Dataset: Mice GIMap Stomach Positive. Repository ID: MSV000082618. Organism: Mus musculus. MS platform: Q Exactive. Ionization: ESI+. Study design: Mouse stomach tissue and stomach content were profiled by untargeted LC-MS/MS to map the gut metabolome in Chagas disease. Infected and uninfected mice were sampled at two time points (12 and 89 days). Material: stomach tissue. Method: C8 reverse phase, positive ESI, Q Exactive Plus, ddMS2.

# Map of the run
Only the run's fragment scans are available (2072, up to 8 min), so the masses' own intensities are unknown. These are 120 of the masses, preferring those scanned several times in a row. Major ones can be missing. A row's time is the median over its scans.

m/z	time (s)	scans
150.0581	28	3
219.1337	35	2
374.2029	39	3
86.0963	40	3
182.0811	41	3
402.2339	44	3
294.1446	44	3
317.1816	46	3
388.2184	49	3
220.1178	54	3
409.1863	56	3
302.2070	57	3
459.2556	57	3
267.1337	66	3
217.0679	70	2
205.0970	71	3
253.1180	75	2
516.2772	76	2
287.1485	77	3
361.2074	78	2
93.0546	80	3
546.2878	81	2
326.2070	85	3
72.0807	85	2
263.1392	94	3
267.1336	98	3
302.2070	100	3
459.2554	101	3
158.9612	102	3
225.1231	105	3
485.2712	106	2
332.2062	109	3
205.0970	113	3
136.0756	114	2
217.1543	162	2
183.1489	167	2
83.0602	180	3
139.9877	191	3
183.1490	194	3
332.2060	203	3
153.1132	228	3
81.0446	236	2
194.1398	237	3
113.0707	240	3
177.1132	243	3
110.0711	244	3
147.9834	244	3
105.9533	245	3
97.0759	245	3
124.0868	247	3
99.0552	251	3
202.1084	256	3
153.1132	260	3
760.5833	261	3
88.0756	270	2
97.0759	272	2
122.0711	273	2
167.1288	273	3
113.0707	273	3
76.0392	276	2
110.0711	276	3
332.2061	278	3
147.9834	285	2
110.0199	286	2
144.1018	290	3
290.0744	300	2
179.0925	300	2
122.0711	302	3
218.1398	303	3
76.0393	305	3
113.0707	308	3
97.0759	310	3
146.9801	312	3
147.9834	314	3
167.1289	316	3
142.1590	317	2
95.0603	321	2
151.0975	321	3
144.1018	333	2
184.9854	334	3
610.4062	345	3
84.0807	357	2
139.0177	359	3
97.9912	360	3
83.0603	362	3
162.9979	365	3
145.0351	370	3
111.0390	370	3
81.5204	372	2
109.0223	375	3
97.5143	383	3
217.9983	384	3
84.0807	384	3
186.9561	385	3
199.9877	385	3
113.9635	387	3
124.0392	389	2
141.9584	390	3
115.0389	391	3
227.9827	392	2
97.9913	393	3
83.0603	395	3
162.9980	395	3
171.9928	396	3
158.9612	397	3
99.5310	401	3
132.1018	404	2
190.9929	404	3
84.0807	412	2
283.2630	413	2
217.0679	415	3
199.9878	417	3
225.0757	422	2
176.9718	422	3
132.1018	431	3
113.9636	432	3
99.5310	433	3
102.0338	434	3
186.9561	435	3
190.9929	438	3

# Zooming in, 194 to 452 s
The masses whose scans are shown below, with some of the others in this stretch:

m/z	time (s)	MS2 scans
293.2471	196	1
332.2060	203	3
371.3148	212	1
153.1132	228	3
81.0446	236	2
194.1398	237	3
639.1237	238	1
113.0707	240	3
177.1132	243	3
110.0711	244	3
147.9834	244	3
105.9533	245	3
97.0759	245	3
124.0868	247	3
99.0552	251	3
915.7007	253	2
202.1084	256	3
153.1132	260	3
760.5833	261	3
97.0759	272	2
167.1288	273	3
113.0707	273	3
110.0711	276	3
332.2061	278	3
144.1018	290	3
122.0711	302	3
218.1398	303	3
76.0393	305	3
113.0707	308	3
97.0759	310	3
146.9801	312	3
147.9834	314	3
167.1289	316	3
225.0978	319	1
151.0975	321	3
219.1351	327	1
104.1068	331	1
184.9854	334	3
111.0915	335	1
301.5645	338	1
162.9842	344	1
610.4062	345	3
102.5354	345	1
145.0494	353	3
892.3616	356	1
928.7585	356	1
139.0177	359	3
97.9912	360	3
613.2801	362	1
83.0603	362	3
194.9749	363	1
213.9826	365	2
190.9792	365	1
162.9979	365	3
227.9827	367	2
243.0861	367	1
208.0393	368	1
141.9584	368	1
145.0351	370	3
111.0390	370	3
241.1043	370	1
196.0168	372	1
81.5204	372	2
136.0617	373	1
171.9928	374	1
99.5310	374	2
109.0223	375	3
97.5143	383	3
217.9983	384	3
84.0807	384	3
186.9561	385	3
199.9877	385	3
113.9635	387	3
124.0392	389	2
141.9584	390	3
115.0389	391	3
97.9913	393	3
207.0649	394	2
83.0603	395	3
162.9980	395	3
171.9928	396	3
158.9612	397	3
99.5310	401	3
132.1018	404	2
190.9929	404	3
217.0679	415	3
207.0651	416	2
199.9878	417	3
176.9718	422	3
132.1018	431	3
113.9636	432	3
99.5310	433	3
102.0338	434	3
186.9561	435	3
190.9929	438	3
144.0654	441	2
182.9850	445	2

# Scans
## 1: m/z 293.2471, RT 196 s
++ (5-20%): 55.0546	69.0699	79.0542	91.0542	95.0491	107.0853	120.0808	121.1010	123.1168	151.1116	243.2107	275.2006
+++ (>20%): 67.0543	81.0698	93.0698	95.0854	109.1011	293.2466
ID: Lipid FA 18:3 methyl ester (C19H32O2, [M+H]+), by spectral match.
Assigned peaks: 293.2466 precursor; 243.2107 C18H27+; 151.1116 C10H15O+; 123.1168 C9H15+; 121.1010 C9H13+; 109.1011 C8H13+; 107.0853 C8H11+; 95.0854 C7H11+; 93.0698 C7H9+; 91.0542 C7H7+; 81.0698 C6H9+; 79.0542 C6H7+; 69.0699 C5H9+; 67.0543 C5H7+; 55.0546 C4H7+

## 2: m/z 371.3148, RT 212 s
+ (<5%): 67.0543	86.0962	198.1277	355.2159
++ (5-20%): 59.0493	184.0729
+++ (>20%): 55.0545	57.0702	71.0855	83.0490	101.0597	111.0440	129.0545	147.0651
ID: Di(2-ethylhexyl) adipate, C22H42O4, [M+H]+, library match (level 2). SMILES C(OC(=O)CCCCC(=O)OCC(CC)CCCC)C(CC)CCCC.
Assigned peaks: 147.0651 C6H11O4+; 129.0545 C6H9O3+; 111.0440 C6H7O2+; 101.0597 C5H9O2+; 83.0490 C5H7O+; 71.0855 C5H11+; 57.0702 C4H9+ (*CCCC); 55.0545 C4H7+

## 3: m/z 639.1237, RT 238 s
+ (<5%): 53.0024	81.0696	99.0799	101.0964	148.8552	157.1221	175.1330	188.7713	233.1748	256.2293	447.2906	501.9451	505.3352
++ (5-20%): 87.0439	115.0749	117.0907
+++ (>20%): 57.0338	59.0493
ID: Candidate ion formulas, none certain: C20H31O23+, score 0.84. The first would be C20H30O23 as [M+H]+. Under C20H31O23+: assigned product ions: 117.0907 C6H13O2+, 115.0749 C6H11O2+, 87.0439 C4H7O2+, 59.0493 C3H7O+, 57.0338 C3H5O+. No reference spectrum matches.

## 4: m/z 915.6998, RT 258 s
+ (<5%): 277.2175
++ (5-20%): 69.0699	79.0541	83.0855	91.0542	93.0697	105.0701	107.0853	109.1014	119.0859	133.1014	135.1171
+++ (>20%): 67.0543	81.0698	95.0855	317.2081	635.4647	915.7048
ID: C57H96NaO7+; most likely C57H96O7 as [M+Na]+. No structure assigned.
Assigned peaks: 915.7048 precursor; 317.2081 C18H30NaO3+; 135.1171 C10H15+; 133.1014 C10H13+; 119.0859 C9H11+; 109.1014 C8H13+; 107.0853 C8H11+; 105.0701 C8H9+; 95.0855 C7H11+; 93.0697 C7H9+; 91.0542 C7H7+; 83.0855 C6H11+; 81.0698 C6H9+; 79.0541 C6H7+; 69.0699 C5H9+; 67.0543 C5H7+

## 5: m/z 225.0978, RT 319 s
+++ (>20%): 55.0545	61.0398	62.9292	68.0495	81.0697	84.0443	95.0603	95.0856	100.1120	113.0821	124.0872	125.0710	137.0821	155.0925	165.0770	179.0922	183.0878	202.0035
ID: C9H13N4O3+; most likely C9H12N4O3 as [M+H]+. No structure assigned.
Assigned peaks: 183.0878 C7H11N4O2+ (C2H2O lost); 179.0922 C8H11N4O+ (CH2O2 lost); 165.0770 C7H9N4O+ (C2H4O2 lost); 155.0925 C6H11N4O+ (C3H2O2 lost); 137.0821 C6H9N4+ (C3H4O3 lost); 125.0710 C6H9N2O+; 124.0872 C6H10N3+; 113.0821 C4H9N4+; 95.0856 C7H11+; 95.0603 C5H7N2+; 84.0443 C4H6NO+; 81.0697 C6H9+; 68.0495 C4H6N+; 55.0545 C4H7+

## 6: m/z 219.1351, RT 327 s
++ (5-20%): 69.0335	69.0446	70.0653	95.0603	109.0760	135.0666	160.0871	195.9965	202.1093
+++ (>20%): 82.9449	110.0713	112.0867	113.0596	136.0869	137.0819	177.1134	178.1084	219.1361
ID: Best ion formula, uncertain: C10H15N6+. This ion alone may not settle the call.
Assigned peaks: 219.1361 precursor; 202.1093 C10H12N5+ (NH3 lost); 178.1084 C8H12N5+ (C2H3N lost); 160.0871 C9H10N3+ (CH5N3 lost); 137.0819 C6H9N4+ (C4H6N2 lost); 136.0869 C7H10N3+ (C3H5N3 lost); 135.0666 C6H7N4+ (C4H8N2 lost); 112.0867 C5H10N3+; 110.0713 C5H8N3+; 109.0760 C6H9N2+; 95.0603 C5H7N2+; 70.0653 C4H8N+; 69.0446 C3H5N2+

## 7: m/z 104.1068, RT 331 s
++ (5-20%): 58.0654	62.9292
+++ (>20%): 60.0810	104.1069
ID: Likely Choline, C[N+](C)(C)CCO (C5H14NO, [M]+). Class: Organonitrogen compounds.
Candidates for C5H14NO [M]+, with the chance of each: Choline, C[N+](C)(C)CCO 81%; none of these 19%
Assigned peaks: 104.1069 precursor; 60.0810 C3H10N+ protonated trimethylamine; 58.0654 C3H8N+ dimethyliminium

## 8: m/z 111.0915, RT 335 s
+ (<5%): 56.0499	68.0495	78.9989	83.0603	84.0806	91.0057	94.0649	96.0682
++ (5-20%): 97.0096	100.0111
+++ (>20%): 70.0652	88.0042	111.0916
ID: Ion formula C6H11N2+; adduct and structure open.

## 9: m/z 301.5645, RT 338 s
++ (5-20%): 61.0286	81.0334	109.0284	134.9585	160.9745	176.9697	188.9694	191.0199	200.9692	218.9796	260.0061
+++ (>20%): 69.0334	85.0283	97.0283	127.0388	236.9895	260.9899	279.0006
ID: Small ions: 97.0283 C5H5O2+, 85.0283 C4H5O2+, 81.0334 C5H5O+, 69.0334 C4H5O+, 61.0286 C2H5O2+. No formula scored well. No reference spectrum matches.

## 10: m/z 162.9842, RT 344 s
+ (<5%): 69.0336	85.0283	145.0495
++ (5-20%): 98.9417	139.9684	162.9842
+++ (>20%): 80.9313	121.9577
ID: Likely inorganic or metal-containing ion.

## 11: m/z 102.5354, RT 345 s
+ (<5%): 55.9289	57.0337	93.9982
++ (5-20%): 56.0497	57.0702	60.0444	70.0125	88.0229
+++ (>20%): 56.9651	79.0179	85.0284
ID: No formula scored well. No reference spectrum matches.

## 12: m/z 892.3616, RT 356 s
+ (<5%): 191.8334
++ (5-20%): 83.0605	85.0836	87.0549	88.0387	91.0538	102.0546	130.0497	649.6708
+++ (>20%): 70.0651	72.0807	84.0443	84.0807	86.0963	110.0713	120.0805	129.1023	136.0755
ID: Small ions: 136.0755 C8H10NO+, 130.0497 C5H8NO3+, 129.1023 C6H13N2O+, 120.0805 C8H10N+, 110.0713 C5H8N3+, 102.0546 C4H8NO2+, 91.0538 C7H7+, 88.0387 C3H6NO2+, 87.0549 C3H7N2O+, 86.0963 C5H12N+, 84.0807 C5H10N+, 84.0443 C4H6NO+, 83.0605 C4H7N2+, 72.0807 C4H10N+, 70.0651 C4H8N+. No formula scored well. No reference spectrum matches.

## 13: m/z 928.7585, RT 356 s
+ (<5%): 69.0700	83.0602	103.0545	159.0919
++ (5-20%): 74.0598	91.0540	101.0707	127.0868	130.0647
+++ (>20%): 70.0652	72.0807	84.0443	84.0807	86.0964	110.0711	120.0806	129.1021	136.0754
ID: Small ions: 136.0754 C8H10NO+, 130.0647 C9H8N+, 129.1021 C6H13N2O+, 127.0868 C6H11N2O+, 120.0806 C8H10N+, 110.0711 C5H8N3+, 101.0707 C4H9N2O+, 91.0540 C7H7+, 86.0964 C5H12N+, 84.0807 C5H10N+, 84.0443 C4H6NO+, 74.0598 C3H8NO+, 72.0807 C4H10N+, 70.0652 C4H8N+. No formula scored well. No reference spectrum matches.

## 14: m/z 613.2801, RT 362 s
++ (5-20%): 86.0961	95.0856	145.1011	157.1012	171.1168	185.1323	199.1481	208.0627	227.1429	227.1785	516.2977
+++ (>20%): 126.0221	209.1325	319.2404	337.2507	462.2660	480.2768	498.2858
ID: Ion formula C26H49N2O10S2+; adduct and structure open.
Assigned peaks: 516.2977 C26H46NO7S+ (H3NO3S lost); 337.2507 C16H37N2O3S+; 319.2404 C16H35N2O2S+; 227.1785 C17H23+; 227.1429 C16H19O+; 199.1481 C15H19+; 185.1323 C14H17+; 171.1168 C13H15+; 157.1012 C12H13+; 145.1011 C11H13+; 126.0221 C2H8NO3S+; 95.0856 C7H11+; 86.0961 C5H12N+

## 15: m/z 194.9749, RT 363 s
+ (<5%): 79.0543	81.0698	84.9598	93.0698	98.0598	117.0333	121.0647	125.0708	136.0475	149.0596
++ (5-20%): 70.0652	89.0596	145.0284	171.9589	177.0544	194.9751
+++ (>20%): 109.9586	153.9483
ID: Likely inorganic or metal-containing ion. This scan alone may not settle the call.

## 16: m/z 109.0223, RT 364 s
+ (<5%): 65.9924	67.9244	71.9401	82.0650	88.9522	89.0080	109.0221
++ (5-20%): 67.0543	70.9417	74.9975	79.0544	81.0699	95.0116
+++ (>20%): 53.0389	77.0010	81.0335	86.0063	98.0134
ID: No formula scored well. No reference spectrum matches.

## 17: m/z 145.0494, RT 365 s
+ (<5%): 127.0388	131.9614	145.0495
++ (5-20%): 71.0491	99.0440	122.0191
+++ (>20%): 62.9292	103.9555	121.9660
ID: Ion formula C6H9O4+; adduct and structure open. Much of the strong signal is not assigned to this ion.

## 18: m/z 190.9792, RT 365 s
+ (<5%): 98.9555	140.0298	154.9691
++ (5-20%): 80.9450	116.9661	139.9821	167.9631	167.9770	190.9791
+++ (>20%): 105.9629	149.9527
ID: Likely inorganic or metal-containing ion.

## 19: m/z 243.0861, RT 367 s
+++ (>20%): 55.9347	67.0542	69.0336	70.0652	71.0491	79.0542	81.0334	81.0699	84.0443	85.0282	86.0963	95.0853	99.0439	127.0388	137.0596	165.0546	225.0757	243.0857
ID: Mass differences fit H2O to 225.0757, C6H10O5 to 81.0334, C6H8O6 to 67.0542. Small ions: 127.0388 C6H7O3+, 99.0439 C5H7O2+, 95.0853 C7H11+, 85.0282 C4H5O2+, 84.0443 C4H6NO+, 81.0699 C6H9+, 81.0334 C5H5O+, 79.0542 C6H7+, 71.0491 C4H7O+, 70.0652 C4H8N+, 69.0336 C4H5O+, 67.0542 C5H7+. No formula scored well. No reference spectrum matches.

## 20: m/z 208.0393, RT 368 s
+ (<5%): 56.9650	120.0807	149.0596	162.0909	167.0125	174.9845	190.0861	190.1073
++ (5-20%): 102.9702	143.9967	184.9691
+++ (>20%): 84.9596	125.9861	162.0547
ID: Reads as calcium adduct ion (CaC7H10N3O2+).

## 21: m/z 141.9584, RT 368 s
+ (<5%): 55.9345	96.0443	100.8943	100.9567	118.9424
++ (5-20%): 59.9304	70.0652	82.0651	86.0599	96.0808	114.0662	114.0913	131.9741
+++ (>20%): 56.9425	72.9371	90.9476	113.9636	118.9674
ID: Likely inorganic or metal-containing ion.

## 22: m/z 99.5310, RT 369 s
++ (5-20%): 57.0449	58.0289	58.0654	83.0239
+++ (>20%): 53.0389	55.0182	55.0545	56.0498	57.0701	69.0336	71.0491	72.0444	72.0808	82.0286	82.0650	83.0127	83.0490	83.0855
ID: No formula scored well. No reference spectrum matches.

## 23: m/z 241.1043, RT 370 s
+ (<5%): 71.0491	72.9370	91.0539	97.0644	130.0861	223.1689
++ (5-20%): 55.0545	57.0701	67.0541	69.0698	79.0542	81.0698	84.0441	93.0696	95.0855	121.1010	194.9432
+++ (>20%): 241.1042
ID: Small ions: 130.0861 C6H12NO2+, 97.0644 C6H9O+, 95.0855 C7H11+, 91.0539 C7H7+, 84.0441 C4H6NO+, 81.0698 C6H9+, 79.0542 C6H7+, 71.0491 C4H7O+, 69.0698 C5H9+, 67.0541 C5H7+, 57.0701 C4H9+, 55.0545 C4H7+. No formula scored well. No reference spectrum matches.

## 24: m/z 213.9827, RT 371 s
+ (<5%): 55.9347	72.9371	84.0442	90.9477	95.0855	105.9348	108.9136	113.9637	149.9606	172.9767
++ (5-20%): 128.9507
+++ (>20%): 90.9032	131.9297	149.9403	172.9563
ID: Likely inorganic or metal-containing ion.

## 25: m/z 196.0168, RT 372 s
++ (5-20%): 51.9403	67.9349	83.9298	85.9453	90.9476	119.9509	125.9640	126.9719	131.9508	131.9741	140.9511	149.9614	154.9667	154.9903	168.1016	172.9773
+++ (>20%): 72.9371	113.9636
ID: Likely inorganic or metal-containing ion.

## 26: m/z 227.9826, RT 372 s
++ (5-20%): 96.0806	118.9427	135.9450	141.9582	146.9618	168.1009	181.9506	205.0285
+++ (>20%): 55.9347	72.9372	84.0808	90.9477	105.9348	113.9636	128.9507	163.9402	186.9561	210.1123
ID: Likely inorganic or metal-containing ion.

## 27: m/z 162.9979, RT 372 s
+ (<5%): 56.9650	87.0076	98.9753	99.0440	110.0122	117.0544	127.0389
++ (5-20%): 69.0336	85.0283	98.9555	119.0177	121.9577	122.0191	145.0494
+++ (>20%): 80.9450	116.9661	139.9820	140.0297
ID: Likely inorganic or metal-containing ion. This scan alone may not settle the call.

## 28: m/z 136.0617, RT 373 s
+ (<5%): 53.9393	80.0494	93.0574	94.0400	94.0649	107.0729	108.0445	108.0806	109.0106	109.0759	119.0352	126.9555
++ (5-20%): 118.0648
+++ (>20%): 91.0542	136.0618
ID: Ion formula C5H6N5+; adduct and structure open.

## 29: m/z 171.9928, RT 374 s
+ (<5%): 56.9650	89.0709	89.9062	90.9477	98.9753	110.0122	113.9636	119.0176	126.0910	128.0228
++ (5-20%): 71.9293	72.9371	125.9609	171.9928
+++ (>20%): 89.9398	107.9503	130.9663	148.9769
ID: Likely inorganic or metal-containing ion.

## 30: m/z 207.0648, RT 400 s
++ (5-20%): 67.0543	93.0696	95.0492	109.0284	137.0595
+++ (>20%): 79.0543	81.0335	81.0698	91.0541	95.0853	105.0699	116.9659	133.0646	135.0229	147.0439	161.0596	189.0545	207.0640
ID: Ion formula C11H11O4+; adduct and structure open.
Assigned peaks: 207.0640 precursor; 189.0545 C11H9O3+ (H2O lost); 161.0596 C10H9O2+ (CH2O2 lost); 147.0439 C9H7O2+ (C2H4O2 lost); 137.0595 C8H9O2+ (C3H2O2 lost); 133.0646 C9H9O+ (C2H2O3 lost); 109.0284 C6H5O2+ (C5H6O2 lost); 105.0699 C8H9+; 95.0492 C6H7O+; 93.0696 C7H9+; 91.0541 C7H7+; 81.0335 C5H5O+; 79.0543 C6H7+; 67.0543 C5H7+

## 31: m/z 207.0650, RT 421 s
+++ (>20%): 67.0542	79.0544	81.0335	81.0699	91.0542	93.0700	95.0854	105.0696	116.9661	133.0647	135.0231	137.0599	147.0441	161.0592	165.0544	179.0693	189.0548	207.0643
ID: Ion formula C11H11O4+; adduct and structure open.
Assigned peaks: 207.0643 precursor; 189.0548 C11H9O3+ (H2O lost); 179.0693 C10H11O3+ (CO lost); 165.0544 C9H9O3+ (C2H2O lost); 161.0592 C10H9O2+ (CH2O2 lost); 147.0441 C9H7O2+ (C2H4O2 lost); 137.0599 C8H9O2+ (C3H2O2 lost); 133.0647 C9H9O+ (C2H2O3 lost); 105.0696 C8H9+; 93.0700 C7H9+; 91.0542 C7H7+; 81.0335 C5H5O+; 79.0544 C6H7+; 67.0542 C5H7+

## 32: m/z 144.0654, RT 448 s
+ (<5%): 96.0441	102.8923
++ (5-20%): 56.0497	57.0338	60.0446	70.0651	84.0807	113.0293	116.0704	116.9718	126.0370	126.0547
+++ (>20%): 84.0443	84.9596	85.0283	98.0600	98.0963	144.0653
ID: Ion formula C6H10NO3+; adduct and structure open.
Assigned peaks: 144.0653 precursor; 126.0547 C6H8NO2+ (H2O lost); 116.0704 C5H10NO2+ (CO lost); 98.0600 C5H8NO+ (CH2O2 lost); 96.0441 C5H6NO+ (CH4O2 lost); 85.0283 C4H5O2+ (C2H5NO lost); 84.0443 C4H6NO+ (C2H4O2 lost); 70.0651 C4H8N+ (C2H2O3 lost); 60.0446 C2H6NO+ (C4H4O2 lost); 57.0338 C3H5O+ (C3H5NO2 lost); 56.0497 C3H6N+ (C3H4O3 lost)

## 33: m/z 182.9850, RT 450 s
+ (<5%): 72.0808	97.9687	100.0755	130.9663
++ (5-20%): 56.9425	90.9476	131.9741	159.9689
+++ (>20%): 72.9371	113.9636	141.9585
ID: Likely inorganic or metal-containing ion.

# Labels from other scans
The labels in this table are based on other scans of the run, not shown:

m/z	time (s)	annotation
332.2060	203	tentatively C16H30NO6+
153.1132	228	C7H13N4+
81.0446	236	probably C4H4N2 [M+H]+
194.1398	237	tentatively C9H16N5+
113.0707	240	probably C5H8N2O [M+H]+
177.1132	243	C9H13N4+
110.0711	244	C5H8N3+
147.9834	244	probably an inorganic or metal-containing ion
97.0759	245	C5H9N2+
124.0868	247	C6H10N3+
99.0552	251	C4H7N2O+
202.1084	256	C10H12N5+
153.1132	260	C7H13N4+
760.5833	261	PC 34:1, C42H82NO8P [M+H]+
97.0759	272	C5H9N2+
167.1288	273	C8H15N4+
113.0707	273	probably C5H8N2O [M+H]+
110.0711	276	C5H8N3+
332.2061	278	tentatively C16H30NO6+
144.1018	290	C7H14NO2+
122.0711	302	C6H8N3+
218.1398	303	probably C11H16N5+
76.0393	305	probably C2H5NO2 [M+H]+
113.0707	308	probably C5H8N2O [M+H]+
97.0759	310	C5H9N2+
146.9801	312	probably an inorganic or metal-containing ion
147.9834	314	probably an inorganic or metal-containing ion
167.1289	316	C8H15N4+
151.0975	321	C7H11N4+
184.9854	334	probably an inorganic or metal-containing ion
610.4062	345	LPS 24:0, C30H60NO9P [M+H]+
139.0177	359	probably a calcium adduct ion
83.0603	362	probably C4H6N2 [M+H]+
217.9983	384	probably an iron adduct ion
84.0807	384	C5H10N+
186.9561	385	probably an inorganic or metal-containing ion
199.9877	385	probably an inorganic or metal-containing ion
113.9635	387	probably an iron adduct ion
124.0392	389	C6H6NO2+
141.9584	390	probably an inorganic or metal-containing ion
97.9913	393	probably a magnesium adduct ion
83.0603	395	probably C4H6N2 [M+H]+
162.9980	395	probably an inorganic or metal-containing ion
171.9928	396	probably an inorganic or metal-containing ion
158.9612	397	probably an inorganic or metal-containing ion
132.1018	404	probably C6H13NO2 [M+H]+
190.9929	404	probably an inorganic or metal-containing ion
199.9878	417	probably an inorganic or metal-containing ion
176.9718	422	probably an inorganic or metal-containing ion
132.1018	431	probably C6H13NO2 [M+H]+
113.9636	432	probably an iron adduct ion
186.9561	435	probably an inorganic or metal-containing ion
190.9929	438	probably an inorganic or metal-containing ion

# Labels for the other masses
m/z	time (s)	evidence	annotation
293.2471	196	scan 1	putatively FA 18:3 methyl ester, C19H32O2 [M+H]+
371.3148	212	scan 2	putatively Di(2-ethylhexyl) adipate, C22H42O4 [M+H]+, usually a lab contaminant
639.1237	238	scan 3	unassigned
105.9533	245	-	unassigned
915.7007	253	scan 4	probably C57H96O7 [M+Na]+
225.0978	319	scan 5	probably C9H12N4O3 [M+H]+
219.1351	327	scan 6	tentatively C10H15N6+
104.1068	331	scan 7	likely Choline, C5H14NO [M]+
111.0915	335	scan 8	probably C6H11N2+
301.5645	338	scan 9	unassigned
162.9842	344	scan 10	probably an inorganic or metal-containing ion
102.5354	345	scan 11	unassigned
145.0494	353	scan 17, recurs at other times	probably C6H9O4+ (the spectrum may be mixed) (perhaps background, or a peak's tail)
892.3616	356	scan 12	unassigned
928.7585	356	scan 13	unassigned
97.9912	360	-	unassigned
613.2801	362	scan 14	C26H49N2O10S2+
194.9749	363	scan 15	probably an inorganic or metal-containing ion
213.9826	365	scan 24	probably an inorganic or metal-containing ion
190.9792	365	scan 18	probably an inorganic or metal-containing ion
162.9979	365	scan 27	probably an inorganic or metal-containing ion
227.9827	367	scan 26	probably an inorganic or metal-containing ion
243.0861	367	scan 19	unassigned
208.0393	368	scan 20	probably a calcium adduct ion
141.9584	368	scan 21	probably an inorganic or metal-containing ion
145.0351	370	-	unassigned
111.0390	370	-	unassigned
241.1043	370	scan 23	unassigned
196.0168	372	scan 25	probably an inorganic or metal-containing ion
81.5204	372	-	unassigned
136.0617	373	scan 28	probably C5H6N5+
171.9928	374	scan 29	probably an inorganic or metal-containing ion
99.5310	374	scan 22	unassigned
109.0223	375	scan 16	unassigned
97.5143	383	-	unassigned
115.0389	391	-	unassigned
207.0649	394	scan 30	C11H11O4+
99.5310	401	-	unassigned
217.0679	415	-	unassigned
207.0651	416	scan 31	C11H11O4+
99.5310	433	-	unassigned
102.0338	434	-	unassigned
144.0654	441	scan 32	C6H10NO3+
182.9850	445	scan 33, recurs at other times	probably an inorganic or metal-containing ion (perhaps background, or a peak's tail)